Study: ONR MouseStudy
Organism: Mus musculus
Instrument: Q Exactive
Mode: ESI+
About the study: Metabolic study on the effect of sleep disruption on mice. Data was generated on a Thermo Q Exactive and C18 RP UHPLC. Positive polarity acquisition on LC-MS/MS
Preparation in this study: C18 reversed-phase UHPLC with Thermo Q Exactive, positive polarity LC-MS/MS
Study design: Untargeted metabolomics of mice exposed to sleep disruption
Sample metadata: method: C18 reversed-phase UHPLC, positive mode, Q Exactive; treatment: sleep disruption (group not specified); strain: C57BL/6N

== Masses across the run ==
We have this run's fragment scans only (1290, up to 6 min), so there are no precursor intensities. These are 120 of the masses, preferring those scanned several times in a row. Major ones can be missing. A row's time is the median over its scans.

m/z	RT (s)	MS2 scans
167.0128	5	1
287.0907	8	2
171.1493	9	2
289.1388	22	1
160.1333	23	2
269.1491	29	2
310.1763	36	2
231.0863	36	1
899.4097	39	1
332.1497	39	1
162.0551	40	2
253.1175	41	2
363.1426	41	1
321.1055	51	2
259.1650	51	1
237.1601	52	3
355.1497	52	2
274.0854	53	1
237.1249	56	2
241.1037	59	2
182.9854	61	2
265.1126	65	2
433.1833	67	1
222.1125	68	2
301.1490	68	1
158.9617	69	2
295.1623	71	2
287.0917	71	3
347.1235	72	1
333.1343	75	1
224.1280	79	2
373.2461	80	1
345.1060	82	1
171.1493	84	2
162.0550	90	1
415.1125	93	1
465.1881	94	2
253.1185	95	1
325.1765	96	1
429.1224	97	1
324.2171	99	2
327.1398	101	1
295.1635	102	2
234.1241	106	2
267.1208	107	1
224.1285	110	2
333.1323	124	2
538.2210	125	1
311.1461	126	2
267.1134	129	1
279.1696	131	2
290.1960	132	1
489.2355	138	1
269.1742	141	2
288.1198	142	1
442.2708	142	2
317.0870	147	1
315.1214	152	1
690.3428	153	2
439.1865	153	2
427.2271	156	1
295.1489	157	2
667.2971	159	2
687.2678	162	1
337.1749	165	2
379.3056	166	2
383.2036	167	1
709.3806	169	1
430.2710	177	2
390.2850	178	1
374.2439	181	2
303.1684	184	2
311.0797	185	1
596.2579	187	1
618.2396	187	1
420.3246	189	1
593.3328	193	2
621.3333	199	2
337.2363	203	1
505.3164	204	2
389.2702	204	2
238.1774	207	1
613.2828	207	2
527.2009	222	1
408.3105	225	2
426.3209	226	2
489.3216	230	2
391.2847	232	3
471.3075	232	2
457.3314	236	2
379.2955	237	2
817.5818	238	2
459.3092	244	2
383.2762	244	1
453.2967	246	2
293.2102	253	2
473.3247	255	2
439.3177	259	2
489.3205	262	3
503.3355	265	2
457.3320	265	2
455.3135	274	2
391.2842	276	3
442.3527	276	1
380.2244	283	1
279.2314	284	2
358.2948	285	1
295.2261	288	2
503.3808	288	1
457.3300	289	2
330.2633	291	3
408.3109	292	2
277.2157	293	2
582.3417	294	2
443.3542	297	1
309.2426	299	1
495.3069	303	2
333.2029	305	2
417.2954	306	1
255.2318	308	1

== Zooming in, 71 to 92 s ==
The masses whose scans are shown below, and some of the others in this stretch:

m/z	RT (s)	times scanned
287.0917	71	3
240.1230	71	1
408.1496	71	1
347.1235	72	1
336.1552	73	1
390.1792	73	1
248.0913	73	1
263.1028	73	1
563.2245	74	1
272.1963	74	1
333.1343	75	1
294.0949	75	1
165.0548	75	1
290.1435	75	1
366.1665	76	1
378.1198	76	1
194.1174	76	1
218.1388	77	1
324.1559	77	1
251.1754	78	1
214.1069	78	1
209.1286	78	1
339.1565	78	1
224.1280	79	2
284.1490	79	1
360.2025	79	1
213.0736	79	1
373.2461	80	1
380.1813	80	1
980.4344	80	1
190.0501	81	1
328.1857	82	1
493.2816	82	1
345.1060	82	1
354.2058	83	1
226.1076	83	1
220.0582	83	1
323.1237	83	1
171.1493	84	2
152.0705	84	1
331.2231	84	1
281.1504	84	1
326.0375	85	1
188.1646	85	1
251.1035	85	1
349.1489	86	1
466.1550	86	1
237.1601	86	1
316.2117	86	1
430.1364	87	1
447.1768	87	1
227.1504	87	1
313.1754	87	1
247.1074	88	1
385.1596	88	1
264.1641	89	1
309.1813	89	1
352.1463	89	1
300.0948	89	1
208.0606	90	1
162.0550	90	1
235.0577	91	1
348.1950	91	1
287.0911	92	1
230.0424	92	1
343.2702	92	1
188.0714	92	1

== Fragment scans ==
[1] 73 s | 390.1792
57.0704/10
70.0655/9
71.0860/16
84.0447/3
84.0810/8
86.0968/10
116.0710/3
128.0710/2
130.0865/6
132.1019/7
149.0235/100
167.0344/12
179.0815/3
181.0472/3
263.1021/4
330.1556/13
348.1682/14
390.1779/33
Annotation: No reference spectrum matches. Formula: undetermined. Neutral losses: C2H2O to 348.1682. Low-mass fragments fit 130.0865 C6H12NO2+, 86.0968 C5H12N+, 84.0810 C5H10N+, 71.0860 C5H11+, 70.0655 C4H8N+, 57.0704 C4H9+.

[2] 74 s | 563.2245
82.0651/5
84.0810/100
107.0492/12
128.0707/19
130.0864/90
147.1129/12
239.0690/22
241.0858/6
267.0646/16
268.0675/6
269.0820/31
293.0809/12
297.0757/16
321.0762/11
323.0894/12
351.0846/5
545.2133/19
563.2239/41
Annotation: Ion C27H35N2O11+, likely [M+H]+ of C27H34N2O11; structure open. Confidence 0.71.
Annotated peaks: 82.0651 = C5H8N+ | 84.0810 = C5H10N+ | 107.0492 = C7H7O+ | 128.0707 = C6H10NO2+ | 130.0864 = C6H12NO2+ | 147.1129 = C6H15N2O2+ | 239.0690 = C15H11O3+ | 241.0858 = C15H13O3+ | 267.0646 = C16H11O4+ | 269.0820 = C16H13O4+ | 297.0757 = C17H13O5+ | 351.0846 = C15H15N2O8+ | 545.2133 = C27H33N2O10+ (loss of H2O) | 563.2239 = C27H35N2O11+ precursor

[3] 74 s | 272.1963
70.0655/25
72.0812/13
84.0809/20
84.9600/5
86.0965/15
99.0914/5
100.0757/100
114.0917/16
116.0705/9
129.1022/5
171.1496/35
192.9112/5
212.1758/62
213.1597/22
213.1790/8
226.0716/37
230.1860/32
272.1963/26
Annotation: Tentatively N-[4-[3-acetamidopropyl(acetyl)amino]butyl]acetamide, CC(=O)NCCCCN(CCCNC(C)=O)C(C)=O (C13H25N3O3, [M+H]+). Confidence 0.55. Likely class: Carboxylic acids and derivatives.
Annotated peaks: 70.0655 = C4H8N+ | 72.0812 = C4H10N+ | 84.0809 = C5H10N+ (loss of C8H16N2O3) | 86.0965 = C5H12N+ (loss of C8H14N2O3) | 99.0914 = C5H11N2+ (loss of C8H15NO3) | 100.0757 = C5H10NO+ (loss of C8H16N2O2) | 114.0917 = C6H12NO+ (loss of C7H14N2O2) | 116.0705 = C5H10NO2+ (loss of C8H16N2O) | 129.1022 = C6H13N2O+ (loss of C7H13NO2) | 171.1496 = C9H19N2O+ (loss of C4H7NO2) | 212.1758 = C11H22N3O+ (loss of C2H4O2) | 213.1597 = C11H21N2O2+ (loss of C2H5NO) | 230.1860 = C11H24N3O2+ (loss of C2H2O) | 272.1963 = C13H26N3O3+ precursor
Possible structures for C13H25N3O3 [M+H]+ (probability): N-[4-[3-acetamidopropyl(acetyl)amino]butyl]acetamide, CC(=O)NCCCCN(CCCNC(C)=O)C(C)=O 0.55 | none of these 0.45

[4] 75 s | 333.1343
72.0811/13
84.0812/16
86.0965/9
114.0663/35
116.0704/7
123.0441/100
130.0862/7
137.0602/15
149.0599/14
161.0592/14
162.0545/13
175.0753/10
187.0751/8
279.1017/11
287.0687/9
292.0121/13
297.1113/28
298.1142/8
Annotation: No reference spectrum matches. Formula candidates: C19H17N4O2+, score 0.25. Neutral losses: 3 H2O to 279.1017. Low-mass fragments fit 116.0704 C5H10NO2+, 86.0965 C5H12N+, 84.0812 C5H10N+, 72.0811 C4H10N+. Often a marker: 84.0812 (lysine or pipecolate immonium); isomers are possible.

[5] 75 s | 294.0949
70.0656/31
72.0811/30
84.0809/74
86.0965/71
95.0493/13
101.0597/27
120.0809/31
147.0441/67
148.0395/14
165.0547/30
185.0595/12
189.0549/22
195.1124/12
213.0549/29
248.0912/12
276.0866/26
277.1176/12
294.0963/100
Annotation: Tentative composition C12H17NNaO6+. Another ion of the same compound would help confirm this. Confidence 0.85.
Annotated peaks: 70.0656 = C4H8N+ | 72.0811 = C4H10N+ | 84.0809 = C5H10N+ | 86.0965 = C5H12N+ | 95.0493 = C6H7O+ (loss of C6H10NNaO5) | 101.0597 = C5H9O2+ (loss of C7H8NNaO4) | 120.0809 = C8H10N+ (loss of C4H7NaO6) | 147.0441 = C9H7O2+ | 148.0395 = C8H6NO2+ | 165.0547 = C9H9O3+ (loss of C3H8NNaO3) | 189.0549 = C11H9O3+ | 294.0963 = C12H17NNaO6+ precursor

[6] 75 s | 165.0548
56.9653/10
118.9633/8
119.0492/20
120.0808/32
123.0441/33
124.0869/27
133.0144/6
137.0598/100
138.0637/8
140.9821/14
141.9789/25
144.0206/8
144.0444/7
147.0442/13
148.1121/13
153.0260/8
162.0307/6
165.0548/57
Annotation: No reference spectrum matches. Formula: undetermined. Neutral losses: H2O to 147.0442, CO to 137.0598, C2H2O to 123.0441, CH2O2 to 119.0492.

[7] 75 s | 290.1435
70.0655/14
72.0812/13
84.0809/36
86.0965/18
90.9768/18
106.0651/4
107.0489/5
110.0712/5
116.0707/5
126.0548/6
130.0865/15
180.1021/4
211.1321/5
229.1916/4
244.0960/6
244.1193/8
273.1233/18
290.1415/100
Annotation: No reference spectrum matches. Formula: undetermined. Low-mass fragments fit 116.0707 C5H10NO2+, 106.0651 C7H8N+, 86.0965 C5H12N+, 84.0809 C5H10N+, 72.0812 C4H10N+, 70.0655 C4H8N+. Often a marker: 86.0965 (leucine or isoleucine immonium), 84.0809 (lysine or pipecolate immonium), 70.0655 (proline immonium); isomers are possible.

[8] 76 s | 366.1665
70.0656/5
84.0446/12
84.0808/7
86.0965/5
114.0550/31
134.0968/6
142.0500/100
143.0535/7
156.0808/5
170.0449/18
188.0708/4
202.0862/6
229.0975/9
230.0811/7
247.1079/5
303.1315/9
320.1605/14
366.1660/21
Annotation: Ion C17H24N3O6+, likely [M+H]+ of C17H23N3O6; structure open. A better scan would help confirm this. Confidence 0.75.
Annotated peaks: 70.0656 = C4H8N+ | 84.0446 = C4H6NO+ | 84.0808 = C5H10N+ | 86.0965 = C5H12N+ | 114.0550 = C5H8NO2+ | 134.0968 = C9H12N+ | 142.0500 = C6H8NO3+ | 156.0808 = C11H10N+ | 170.0449 = C7H8NO4+ (loss of C10H16N2O2) | 188.0708 = C11H10NO2+ (loss of C6H14N2O4) | 202.0862 = C12H12NO2+ (loss of C5H12N2O4) | 229.0975 = C13H13N2O2+ (loss of C4H11NO4) | 230.0811 = C13H12NO3+ (loss of C4H12N2O3) | 247.1079 = C13H15N2O3+ (loss of C4H9NO3) | 320.1605 = C16H22N3O4+ (loss of CH2O2) | 366.1660 = C17H24N3O6+ precursor

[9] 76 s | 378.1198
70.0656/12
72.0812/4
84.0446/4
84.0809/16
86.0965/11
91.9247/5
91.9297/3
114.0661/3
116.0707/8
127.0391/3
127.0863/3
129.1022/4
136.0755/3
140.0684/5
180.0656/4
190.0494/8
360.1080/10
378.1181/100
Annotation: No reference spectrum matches. Formula: undetermined. Neutral losses: H2O to 360.1080. Low-mass fragments fit 116.0707 C5H10NO2+, 86.0965 C5H12N+, 84.0809 C5H10N+, 84.0446 C4H6NO+, 72.0812 C4H10N+, 70.0656 C4H8N+. Often a marker: 86.0965 (leucine or isoleucine immonium), 84.0809 (lysine or pipecolate immonium), 84.0446 (glutamate or glutamine fragment); isomers are possible.

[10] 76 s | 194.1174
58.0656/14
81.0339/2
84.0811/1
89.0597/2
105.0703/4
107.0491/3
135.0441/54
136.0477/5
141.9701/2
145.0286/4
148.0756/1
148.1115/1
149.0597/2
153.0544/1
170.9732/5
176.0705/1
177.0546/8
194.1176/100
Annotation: Tentatively (4-carboxyphenyl)methyl-trimethylazanium, C[N+](C)(C)Cc1ccc(C(=O)O)cc1 (C11H16NO2, [M]+). Confidence 0.54.
Annotated peaks: 58.0656 = C3H8N+ (loss of C8H8O2) | 105.0703 = C8H9+ (loss of C3H7NO2) | 107.0491 = C7H7O+ (loss of C4H9NO) | 135.0441 = C8H7O2+ (loss of C3H9N) | 194.1176 = C11H16NO2+ precursor
Possible structures for C11H16NO2 [M]+ (probability): (4-carboxyphenyl)methyl-trimethylazanium, C[N+](C)(C)Cc1ccc(C(=O)O)cc1 0.54 | (3-carboxyphenyl)methyl-trimethylazanium, C[N+](C)(C)Cc1cccc(C(=O)O)c1 0.06 | none of these 0.40

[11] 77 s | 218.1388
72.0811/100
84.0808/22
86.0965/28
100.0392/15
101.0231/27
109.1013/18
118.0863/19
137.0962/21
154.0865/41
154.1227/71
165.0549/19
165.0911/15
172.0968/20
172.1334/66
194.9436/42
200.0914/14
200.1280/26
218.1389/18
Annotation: Composition C10H20NO4+; not identified further. Confidence 0.98. Likely class: Carboxylic acids and derivatives. A better scan would help confirm this.
Annotated peaks: 72.0811 = C4H10N+ (loss of C6H10O4) | 84.0808 = C5H10N+ (loss of C5H10O4) | 86.0965 = C5H12N+ (loss of C5H8O4) | 100.0392 = C4H6NO2+ (loss of C6H14O2) | 101.0231 = C4H5O3+ (loss of C6H15NO) | 109.1013 = C8H13+ (loss of C2H7NO4) | 118.0863 = C5H12NO2+ (loss of C5H8O2) | 137.0962 = C9H13O+ | 154.0865 = C8H12NO2+ | 154.1227 = C9H16NO+ (loss of CH2O2 + H2O) | 165.0911 = C10H13O2+ (loss of 2 H2O + NH3) | 172.0968 = C8H14NO3+ (loss of C2H6O) | 172.1334 = C9H18NO2+ (loss of CH2O2) | 200.1280 = C10H18NO3+ (loss of H2O) | 218.1389 = C10H20NO4+ precursor

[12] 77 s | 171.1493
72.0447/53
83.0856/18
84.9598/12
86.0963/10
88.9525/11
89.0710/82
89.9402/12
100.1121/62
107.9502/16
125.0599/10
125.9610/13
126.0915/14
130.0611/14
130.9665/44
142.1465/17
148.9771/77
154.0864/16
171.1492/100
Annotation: Ion C9H19N2O+, likely [M+H]+ of C9H18N2O; structure open. Confidence 0.81.
Annotated peaks: 72.0447 = C3H6NO+ (loss of C6H13N) | 83.0856 = C6H11+ (loss of C3H8N2O) | 86.0963 = C5H12N+ (loss of C4H7NO) | 89.0710 = C3H9N2O+ (loss of C6H10) | 100.1121 = C6H14N+ (loss of C3H5NO) | 126.0915 = C7H12NO+ (loss of C2H7N) | 171.1492 = C9H19N2O+ precursor

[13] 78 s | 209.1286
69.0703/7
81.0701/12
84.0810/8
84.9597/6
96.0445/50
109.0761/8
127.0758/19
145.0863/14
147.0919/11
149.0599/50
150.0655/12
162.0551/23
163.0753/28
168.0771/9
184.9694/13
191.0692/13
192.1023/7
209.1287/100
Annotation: Tentative composition C11H17N2O2+. Confidence 0.83.
Annotated peaks: 69.0703 = C5H9+ (loss of C6H8N2O2) | 81.0701 = C6H9+ (loss of C5H8N2O2) | 84.0810 = C5H10N+ (loss of C6H7NO2) | 96.0445 = C5H6NO+ (loss of C6H11NO) | 109.0761 = C6H9N2+ (loss of C5H8O2) | 127.0758 = C7H11O2+ (loss of C4H6N2) | 147.0919 = C9H11N2+ (loss of C2H6O2) | 149.0599 = C9H9O2+ (loss of C2H8N2) | 163.0753 = C10H11O2+ (loss of CH6N2) | 192.1023 = C11H14NO2+ (loss of NH3) | 209.1287 = C11H17N2O2+ precursor

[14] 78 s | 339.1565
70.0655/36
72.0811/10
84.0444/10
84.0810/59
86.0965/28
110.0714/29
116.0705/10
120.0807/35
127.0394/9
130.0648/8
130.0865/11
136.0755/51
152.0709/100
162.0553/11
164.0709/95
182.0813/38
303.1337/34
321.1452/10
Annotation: Tentative composition C16H23N2O6+. Confidence 0.63.
Annotated peaks: 70.0655 = C4H8N+ | 72.0811 = C4H10N+ | 84.0444 = C4H6NO+ | 84.0810 = C5H10N+ | 86.0965 = C5H12N+ | 116.0705 = C5H10NO2+ | 120.0807 = C8H10N+ | 127.0394 = C6H7O3+ | 130.0648 = C9H8N+ | 130.0865 = C6H12NO2+ | 136.0755 = C8H10NO+ | 152.0709 = C8H10NO2+ (loss of C8H13NO4) | 162.0553 = C9H8NO2+ (loss of C7H15NO4) | 164.0709 = C9H10NO2+ (loss of C7H13NO4) | 182.0813 = C9H12NO3+ (loss of C7H11NO3) | 303.1337 = C16H19N2O4+ (loss of 2 H2O) | 321.1452 = C16H21N2O5+ (loss of H2O)

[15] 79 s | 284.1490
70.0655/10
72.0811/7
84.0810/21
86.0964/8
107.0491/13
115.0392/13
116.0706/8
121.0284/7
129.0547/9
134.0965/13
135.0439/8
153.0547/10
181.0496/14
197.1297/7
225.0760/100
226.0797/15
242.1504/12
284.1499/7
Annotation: Ion C14H22NO5+, likely [M]+ of C14H22NO5; structure open. A better scan would help confirm this. Confidence 0.89.
Annotated peaks: 70.0655 = C4H8N+ | 72.0811 = C4H10N+ | 84.0810 = C5H10N+ | 86.0964 = C5H12N+ (loss of C9H10O5) | 107.0491 = C7H7O+ (loss of C7H15NO4) | 115.0392 = C5H7O3+ (loss of C9H15NO2) | 116.0706 = C5H10NO2+ (loss of C9H12O3) | 121.0284 = C7H5O2+ (loss of C7H17NO3) | 129.0547 = C6H9O3+ (loss of C8H13NO2) | 134.0965 = C9H12N+ (loss of C5H10O5) | 135.0439 = C8H7O2+ (loss of C6H15NO3) | 153.0547 = C8H9O3+ (loss of C6H13NO2) | 181.0496 = C9H9O4+ (loss of C5H13NO) | 225.0760 = C11H13O5+ (loss of C3H9N) | 284.1499 = C14H22NO5+ precursor
Possible structures for C14H22NO5 [M]+ (probability): COc1cc(C(=O)OCC[N+](C)(C)C)cc(OC)c1O (in silico) 0.17 | none of these 0.83

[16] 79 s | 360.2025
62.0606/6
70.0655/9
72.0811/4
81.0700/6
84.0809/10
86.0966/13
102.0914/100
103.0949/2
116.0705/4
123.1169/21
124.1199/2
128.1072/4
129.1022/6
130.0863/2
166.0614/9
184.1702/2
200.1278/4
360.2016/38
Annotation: Ion C17H30NO7+, likely [M+H]+ of C17H29NO7; structure open. Confidence 0.88.
Annotated peaks: 62.0606 = C2H8NO+ | 70.0655 = C4H8N+ | 81.0700 = C6H9+ | 84.0809 = C5H10N+ | 86.0966 = C5H12N+ | 102.0914 = C5H12NO+ | 123.1169 = C9H15+ | 200.1278 = C10H18NO3+ (loss of C7H12O4) | 360.2016 = C17H30NO7+ precursor
Possible structures for C17H29NO7 [M+H]+ (probability): CC1(C)CC(OC(=O)CC(CC(=O)O)C(=O)O)CC(C)(C)N1CCO (in silico) 0.13 | none of these 0.87

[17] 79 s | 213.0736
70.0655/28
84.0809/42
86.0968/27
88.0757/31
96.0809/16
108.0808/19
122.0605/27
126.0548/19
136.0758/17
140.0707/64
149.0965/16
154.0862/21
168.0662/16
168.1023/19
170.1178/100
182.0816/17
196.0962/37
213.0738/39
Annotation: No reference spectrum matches. Formula: undetermined. Low-mass fragments fit 168.0662 C8H10NO3+, 122.0605 C7H8NO+, 108.0808 C7H10N+, 70.0655 C4H8N+. Often a marker: 70.0655 (proline immonium); isomers are possible.

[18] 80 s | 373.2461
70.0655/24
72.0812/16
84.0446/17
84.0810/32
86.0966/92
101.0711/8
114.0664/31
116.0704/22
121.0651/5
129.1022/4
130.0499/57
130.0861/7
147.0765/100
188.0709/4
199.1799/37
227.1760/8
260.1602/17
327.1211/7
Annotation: Ion C17H33N4O5+, likely [M+H]+ of C17H32N4O5; structure open. Confidence 0.95. Likely class: Polypeptides.
Annotated peaks: 70.0655 = C4H8N+ | 72.0812 = C4H10N+ | 84.0446 = C4H6NO+ | 84.0810 = C5H10N+ | 86.0966 = C5H12N+ | 101.0711 = C4H9N2O+ | 114.0664 = C4H8N3O+ | 116.0704 = C5H10NO2+ | 121.0651 = C8H9O+ | 129.1022 = C6H13N2O+ | 130.0499 = C5H8NO3+ | 130.0861 = C6H12NO2+ | 147.0765 = C5H11N2O3+ | 188.0709 = C11H10NO2+ | 199.1799 = C11H23N2O+ (loss of C6H10N2O4) | 227.1760 = C12H23N2O2+ (loss of C5H10N2O3) | 260.1602 = C11H22N3O4+ (loss of C6H11NO)
Possible structures for C17H32N4O5 [M+H]+ (probability): Leu-Leu-Gln, CC(C)CC(N)C(=O)NC(CC(C)C)C(=O)NC(CCC(N)=O)C(=O)O 0.12 | Ile-Ile-Gln, CCC(C)C(N)C(=O)NC(C(=O)NC(CCC(N)=O)C(=O)O)C(C)CC 0.09 | Leu-Ile-Gln, CCC(C)C(NC(=O)C(N)CC(C)C)C(=O)NC(CCC(N)=O)C(=O)O 0.08 | Ile-Leu-Gln, CCC(C)C(N)C(=O)NC(CC(C)C)C(=O)NC(CCC(N)=O)C(=O)O 0.07 | none of these 0.64

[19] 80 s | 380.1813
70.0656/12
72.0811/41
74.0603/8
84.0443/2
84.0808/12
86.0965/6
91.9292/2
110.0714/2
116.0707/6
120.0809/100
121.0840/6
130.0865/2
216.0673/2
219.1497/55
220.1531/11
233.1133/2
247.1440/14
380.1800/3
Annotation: [M+H]+ of C18H25N3O6; a weak lead is Val-Phe-Asp, CC(C)C(N)C(=O)NC(Cc1ccccc1)C(=O)NC(CC(=O)O)C(=O)O or something close to it. Confidence 0.62. Likely class: Polypeptides.
Annotated peaks: 70.0656 = C4H8N+ | 72.0811 = C4H10N+ | 74.0603 = C3H8NO+ | 84.0808 = C5H10N+ | 86.0965 = C5H12N+ | 116.0707 = C5H10NO2+ | 120.0809 = C8H10N+ | 219.1497 = C13H19N2O+ (loss of C5H7NO5) | 247.1440 = C14H19N2O2+ (loss of C4H7NO4) | 380.1800 = C18H26N3O6+ precursor

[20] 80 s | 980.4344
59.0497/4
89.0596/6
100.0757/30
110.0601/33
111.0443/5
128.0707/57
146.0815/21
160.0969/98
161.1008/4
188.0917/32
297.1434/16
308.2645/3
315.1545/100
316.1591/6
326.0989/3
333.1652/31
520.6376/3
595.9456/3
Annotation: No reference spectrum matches. Formula: undetermined. Low-mass fragments fit 146.0815 C6H12NO3+, 89.0596 C4H9O2+.

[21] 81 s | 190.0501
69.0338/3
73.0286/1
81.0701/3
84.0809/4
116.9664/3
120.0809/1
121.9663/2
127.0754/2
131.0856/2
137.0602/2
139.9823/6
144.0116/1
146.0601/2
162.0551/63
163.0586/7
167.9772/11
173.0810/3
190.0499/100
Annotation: Tentatively Kynurenic acid, O=C(O)c1cc(=O)c2ccccc2[nH]1 (C10H7NO3, [M+H]+). Confidence 0.60. Likely class: Quinolines and derivatives.
Annotated peaks: 69.0338 = C4H5O+ (loss of C6H3NO2) | 162.0551 = C9H8NO2+ (loss of CO) | 190.0499 = C10H8NO3+ precursor
Possible structures for C10H7NO3 [M+H]+ (probability): Kynurenic acid, O=C(O)c1cc(=O)c2ccccc2[nH]1 0.60 | none of these 0.40

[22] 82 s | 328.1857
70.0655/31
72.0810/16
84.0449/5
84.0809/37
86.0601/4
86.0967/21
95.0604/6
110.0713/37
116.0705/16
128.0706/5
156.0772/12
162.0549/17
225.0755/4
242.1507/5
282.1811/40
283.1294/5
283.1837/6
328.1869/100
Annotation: Ion C15H26N3O5+, likely [M+H]+ of C15H25N3O5; structure open. Confidence 0.85.
Annotated peaks: 70.0655 = C4H8N+ | 72.0810 = C4H10N+ | 84.0449 = C4H6NO+ | 84.0809 = C5H10N+ | 86.0601 = C4H8NO+ | 86.0967 = C5H12N+ | 95.0604 = C5H7N2+ | 110.0713 = C5H8N3+ | 116.0705 = C5H10NO2+ | 128.0706 = C6H10NO2+ | 156.0772 = C6H10N3O2+ (loss of C9H16O3) | 162.0549 = C9H8NO2+ | 225.0755 = C11H13O5+ (loss of C4H13N3) | 242.1507 = C11H20N3O3+ (loss of C4H6O2) | 282.1811 = C14H24N3O3+ (loss of CH2O2) | 283.1294 = C13H19N2O5+ (loss of C2H7N) | 328.1869 = C15H26N3O5+ precursor
Possible structures for C15H25N3O5 [M+H]+ (probability): O=C(CCCCCCC(O)CO)NC(Cc1cnc[nH]1)C(=O)O (in silico) 0.11 | none of these 0.89

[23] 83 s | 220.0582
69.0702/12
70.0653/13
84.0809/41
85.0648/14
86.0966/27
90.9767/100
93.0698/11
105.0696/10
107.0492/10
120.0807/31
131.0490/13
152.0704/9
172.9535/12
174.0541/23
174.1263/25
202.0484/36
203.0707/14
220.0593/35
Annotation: Composition C9H11NNaO4+; not identified further. Another ion of the same compound would help confirm this.

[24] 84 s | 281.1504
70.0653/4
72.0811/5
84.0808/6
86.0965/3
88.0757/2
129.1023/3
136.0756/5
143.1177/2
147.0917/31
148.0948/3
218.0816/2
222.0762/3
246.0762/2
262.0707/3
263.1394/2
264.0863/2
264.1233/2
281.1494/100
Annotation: Ion C14H21N2O4+, likely [M+H]+ of C14H20N2O4; structure open. Confidence 0.77.
Annotated peaks: 70.0653 = C4H8N+ | 72.0811 = C4H10N+ | 84.0808 = C5H10N+ (loss of C9H11NO4) | 86.0965 = C5H12N+ (loss of C9H9NO4) | 88.0757 = C4H10NO+ (loss of C10H11NO3) | 129.1023 = C6H13N2O+ (loss of C8H8O3) | 136.0756 = C8H10NO+ (loss of C6H11NO3) | 143.1177 = C7H15N2O+ (loss of C7H6O3) | 147.0917 = C9H11N2+ (loss of C5H10O4) | 218.0816 = C12H12NO3+ | 222.0762 = C11H12NO4+ (loss of C3H9N) | 263.1394 = C14H19N2O3+ (loss of H2O) | 264.1233 = C14H18NO4+ (loss of NH3) | 281.1494 = C14H21N2O4+ precursor

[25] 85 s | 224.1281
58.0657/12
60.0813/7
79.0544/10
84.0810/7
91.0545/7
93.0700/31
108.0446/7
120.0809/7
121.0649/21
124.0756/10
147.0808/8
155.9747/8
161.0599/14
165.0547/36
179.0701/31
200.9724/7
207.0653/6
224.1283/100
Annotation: Tentative composition C12H18NO3+. Confidence 0.54.
Annotated peaks: 58.0657 = C3H8N+ (loss of C9H10O3) | 60.0813 = C3H10N+ (loss of C9H8O3) | 79.0544 = C6H7+ (loss of C6H11NO3) | 84.0810 = C5H10N+ (loss of C7H8O3) | 91.0545 = C7H7+ (loss of C5H11NO3) | 93.0700 = C7H9+ (loss of C5H9NO3) | 108.0446 = C6H6NO+ (loss of C6H12O2) | 120.0809 = C8H10N+ (loss of C4H8O3) | 121.0649 = C8H9O+ (loss of C4H9NO2) | 124.0756 = C7H10NO+ (loss of C5H8O2) | 147.0808 = C10H11O+ (loss of C2H7NO2) | 161.0599 = C10H9O2+ | 165.0547 = C9H9O3+ (loss of C3H9N) | 179.0701 = C10H11O3+ (loss of C2H7N) | 224.1283 = C12H18NO3+ precursor

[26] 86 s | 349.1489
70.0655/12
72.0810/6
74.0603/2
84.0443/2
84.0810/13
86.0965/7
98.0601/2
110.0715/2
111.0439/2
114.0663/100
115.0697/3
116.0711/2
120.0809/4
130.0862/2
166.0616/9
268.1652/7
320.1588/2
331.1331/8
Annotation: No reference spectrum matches. Formula: undetermined. Low-mass fragments fit 86.0965 C5H12N+, 84.0810 C5H10N+, 72.0810 C4H10N+, 70.0655 C4H8N+.

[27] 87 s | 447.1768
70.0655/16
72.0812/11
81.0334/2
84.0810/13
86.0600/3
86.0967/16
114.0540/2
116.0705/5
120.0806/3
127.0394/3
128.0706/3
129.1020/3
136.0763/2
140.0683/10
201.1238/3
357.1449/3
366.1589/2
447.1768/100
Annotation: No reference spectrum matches. Formula: undetermined. Low-mass fragments fit 136.0763 C8H10NO+, 127.0394 C6H7O3+, 120.0806 C8H10N+, 116.0705 C5H10NO2+, 86.0967 C5H12N+, 86.0600 C4H8NO+, 84.0810 C5H10N+, 72.0812 C4H10N+, 70.0655 C4H8N+. Often a marker: 120.0806 (phenylalanine immonium), 86.0967 (leucine or isoleucine immonium), 84.0810 (lysine or pipecolate immonium); isomers are possible.

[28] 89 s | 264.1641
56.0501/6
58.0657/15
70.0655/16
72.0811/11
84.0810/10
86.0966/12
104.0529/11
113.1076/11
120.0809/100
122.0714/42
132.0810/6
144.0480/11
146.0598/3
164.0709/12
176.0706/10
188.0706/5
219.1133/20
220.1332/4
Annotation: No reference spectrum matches. Formula: undetermined. Low-mass fragments fit 86.0966 C5H12N+, 84.0810 C5H10N+, 72.0811 C4H10N+, 70.0655 C4H8N+, 58.0657 C3H8N+, 56.0501 C3H6N+. Often a marker: 70.0655 (proline immonium); isomers are possible.

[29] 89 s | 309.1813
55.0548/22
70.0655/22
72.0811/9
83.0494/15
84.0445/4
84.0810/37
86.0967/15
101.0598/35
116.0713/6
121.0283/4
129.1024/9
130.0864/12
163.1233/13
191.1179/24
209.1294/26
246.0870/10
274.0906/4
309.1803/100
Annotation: Composition C16H25N2O4+; not identified further. A better scan would help confirm this. Confidence 0.93.
Annotated peaks: 55.0548 = C4H7+ | 70.0655 = C4H8N+ | 72.0811 = C4H10N+ | 83.0494 = C5H7O+ | 84.0445 = C4H6NO+ | 84.0810 = C5H10N+ | 86.0967 = C5H12N+ | 101.0598 = C5H9O2+ | 116.0713 = C5H10NO2+ (loss of C11H15NO2) | 121.0283 = C7H5O2+ (loss of C9H20N2O2) | 129.1024 = C6H13N2O+ (loss of C10H12O3) | 130.0864 = C6H12NO2+ (loss of C10H13NO2) | 163.1233 = C10H15N2+ (loss of C6H10O4) | 191.1179 = C11H15N2O+ (loss of C5H10O3) | 209.1294 = C11H17N2O2+ (loss of C5H8O2) | 309.1803 = C16H25N2O4+ precursor

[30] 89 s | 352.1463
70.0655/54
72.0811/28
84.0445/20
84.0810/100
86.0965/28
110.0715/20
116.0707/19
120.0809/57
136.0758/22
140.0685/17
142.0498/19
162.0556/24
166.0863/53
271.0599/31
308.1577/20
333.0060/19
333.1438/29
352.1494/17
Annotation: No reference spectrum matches. Formula: undetermined. Neutral losses: CO2 to 308.1577. Low-mass fragments fit 142.0498 C6H8NO3+, 120.0809 C8H10N+, 116.0707 C5H10NO2+, 86.0965 C5H12N+, 84.0810 C5H10N+, 84.0445 C4H6NO+, 72.0811 C4H10N+, 70.0655 C4H8N+. Often a marker: 120.0809 (phenylalanine immonium), 86.0965 (leucine or isoleucine immonium), 84.0810 (lysine or pipecolate immonium); isomers are possible.

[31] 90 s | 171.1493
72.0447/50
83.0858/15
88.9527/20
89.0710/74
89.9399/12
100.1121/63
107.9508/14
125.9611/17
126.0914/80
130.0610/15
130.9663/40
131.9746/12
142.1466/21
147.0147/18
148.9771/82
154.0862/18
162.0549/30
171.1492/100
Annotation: Ion C9H19N2O+, likely [M+H]+ of C9H18N2O; structure open. A better scan would help confirm this. Confidence 0.83.
Annotated peaks: 72.0447 = C3H6NO+ (loss of C6H13N) | 83.0858 = C6H11+ (loss of C3H8N2O) | 89.0710 = C3H9N2O+ (loss of C6H10) | 100.1121 = C6H14N+ (loss of C3H5NO) | 126.0914 = C7H12NO+ (loss of C2H7N) | 171.1492 = C9H19N2O+ precursor
Possible structures for C9H18N2O [M+H]+ (probability): 3-Cyclohexyl-1,1-dimethylurea, CN(C)C(=O)NC1CCCCC1 0.10 | 1-Cyclohexyl-3-ethylurea, CCNC(=O)NC1CCCCC1 0.03 | none of these 0.87

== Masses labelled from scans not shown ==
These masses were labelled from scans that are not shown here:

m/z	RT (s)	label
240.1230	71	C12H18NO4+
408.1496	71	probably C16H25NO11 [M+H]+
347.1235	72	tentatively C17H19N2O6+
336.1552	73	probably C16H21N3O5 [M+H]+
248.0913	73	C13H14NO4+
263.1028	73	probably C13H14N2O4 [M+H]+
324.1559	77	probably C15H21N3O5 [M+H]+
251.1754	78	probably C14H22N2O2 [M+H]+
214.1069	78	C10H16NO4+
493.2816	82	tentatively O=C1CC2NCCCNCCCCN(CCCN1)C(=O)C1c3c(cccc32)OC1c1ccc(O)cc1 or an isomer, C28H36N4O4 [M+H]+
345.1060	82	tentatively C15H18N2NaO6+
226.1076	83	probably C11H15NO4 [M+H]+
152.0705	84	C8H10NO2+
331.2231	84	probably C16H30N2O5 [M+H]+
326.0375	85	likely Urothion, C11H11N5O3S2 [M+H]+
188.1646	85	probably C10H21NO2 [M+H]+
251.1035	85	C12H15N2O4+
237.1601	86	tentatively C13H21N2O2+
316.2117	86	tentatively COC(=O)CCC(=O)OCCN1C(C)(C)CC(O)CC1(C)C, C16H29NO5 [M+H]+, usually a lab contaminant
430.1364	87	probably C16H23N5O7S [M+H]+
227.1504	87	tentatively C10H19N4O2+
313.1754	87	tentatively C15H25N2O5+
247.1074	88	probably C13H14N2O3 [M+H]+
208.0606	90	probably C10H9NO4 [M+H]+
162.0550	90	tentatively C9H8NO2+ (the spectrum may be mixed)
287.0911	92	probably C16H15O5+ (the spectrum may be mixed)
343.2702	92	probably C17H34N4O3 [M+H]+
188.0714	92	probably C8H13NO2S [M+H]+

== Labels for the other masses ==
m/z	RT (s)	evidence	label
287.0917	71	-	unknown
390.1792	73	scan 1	unknown
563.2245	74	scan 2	probably C27H34N2O11 [M+H]+
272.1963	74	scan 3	tentatively N-[4-[3-acetamidopropyl(acetyl)amino]butyl]acetamide, C13H25N3O3 [M+H]+
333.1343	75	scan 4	unknown
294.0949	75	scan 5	tentatively C12H17NNaO6+
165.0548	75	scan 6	unknown
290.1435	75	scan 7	unknown
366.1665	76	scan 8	probably C17H23N3O6 [M+H]+
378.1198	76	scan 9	unknown
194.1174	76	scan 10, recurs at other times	tentatively (4-carboxyphenyl)methyl-trimethylazanium, C11H16NO2 [M]+, usually a lab contaminant (perhaps background, or a peak's tail)
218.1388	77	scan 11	probably C10H20NO4+
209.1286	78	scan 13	tentatively C11H17N2O2+
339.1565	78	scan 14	tentatively C16H23N2O6+
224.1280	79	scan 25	tentatively C12H18NO3+
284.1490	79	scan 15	probably C14H22NO5 [M]+
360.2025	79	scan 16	probably C17H29NO7 [M+H]+
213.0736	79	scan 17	unknown
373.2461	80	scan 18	probably C17H32N4O5 [M+H]+
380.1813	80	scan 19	tentatively Val-Phe-Asp or an isomer, C18H25N3O6 [M+H]+
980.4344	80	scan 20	unknown
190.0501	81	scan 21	tentatively Kynurenic acid, C10H7NO3 [M+H]+
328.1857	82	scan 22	probably C15H25N3O5 [M+H]+
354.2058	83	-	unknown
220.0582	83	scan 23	probably C9H11NNaO4+
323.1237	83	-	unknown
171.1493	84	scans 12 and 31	probably C9H18N2O [M+H]+
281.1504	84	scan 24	probably C14H20N2O4 [M+H]+
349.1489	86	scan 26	unknown
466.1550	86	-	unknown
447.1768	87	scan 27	unknown
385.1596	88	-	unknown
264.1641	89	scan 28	unknown
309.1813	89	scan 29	probably C16H25N2O4+
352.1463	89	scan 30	unknown
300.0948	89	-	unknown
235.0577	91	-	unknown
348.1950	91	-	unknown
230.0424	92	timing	probably [M+Na]+ of the molecule that gives 208.0606 (C10H9NO4)

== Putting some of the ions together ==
- At 90 s, 2 masses probably come from one molecule, C10H9NO4: 208.0606 [M+H]+ and 230.0424 [M+Na]+.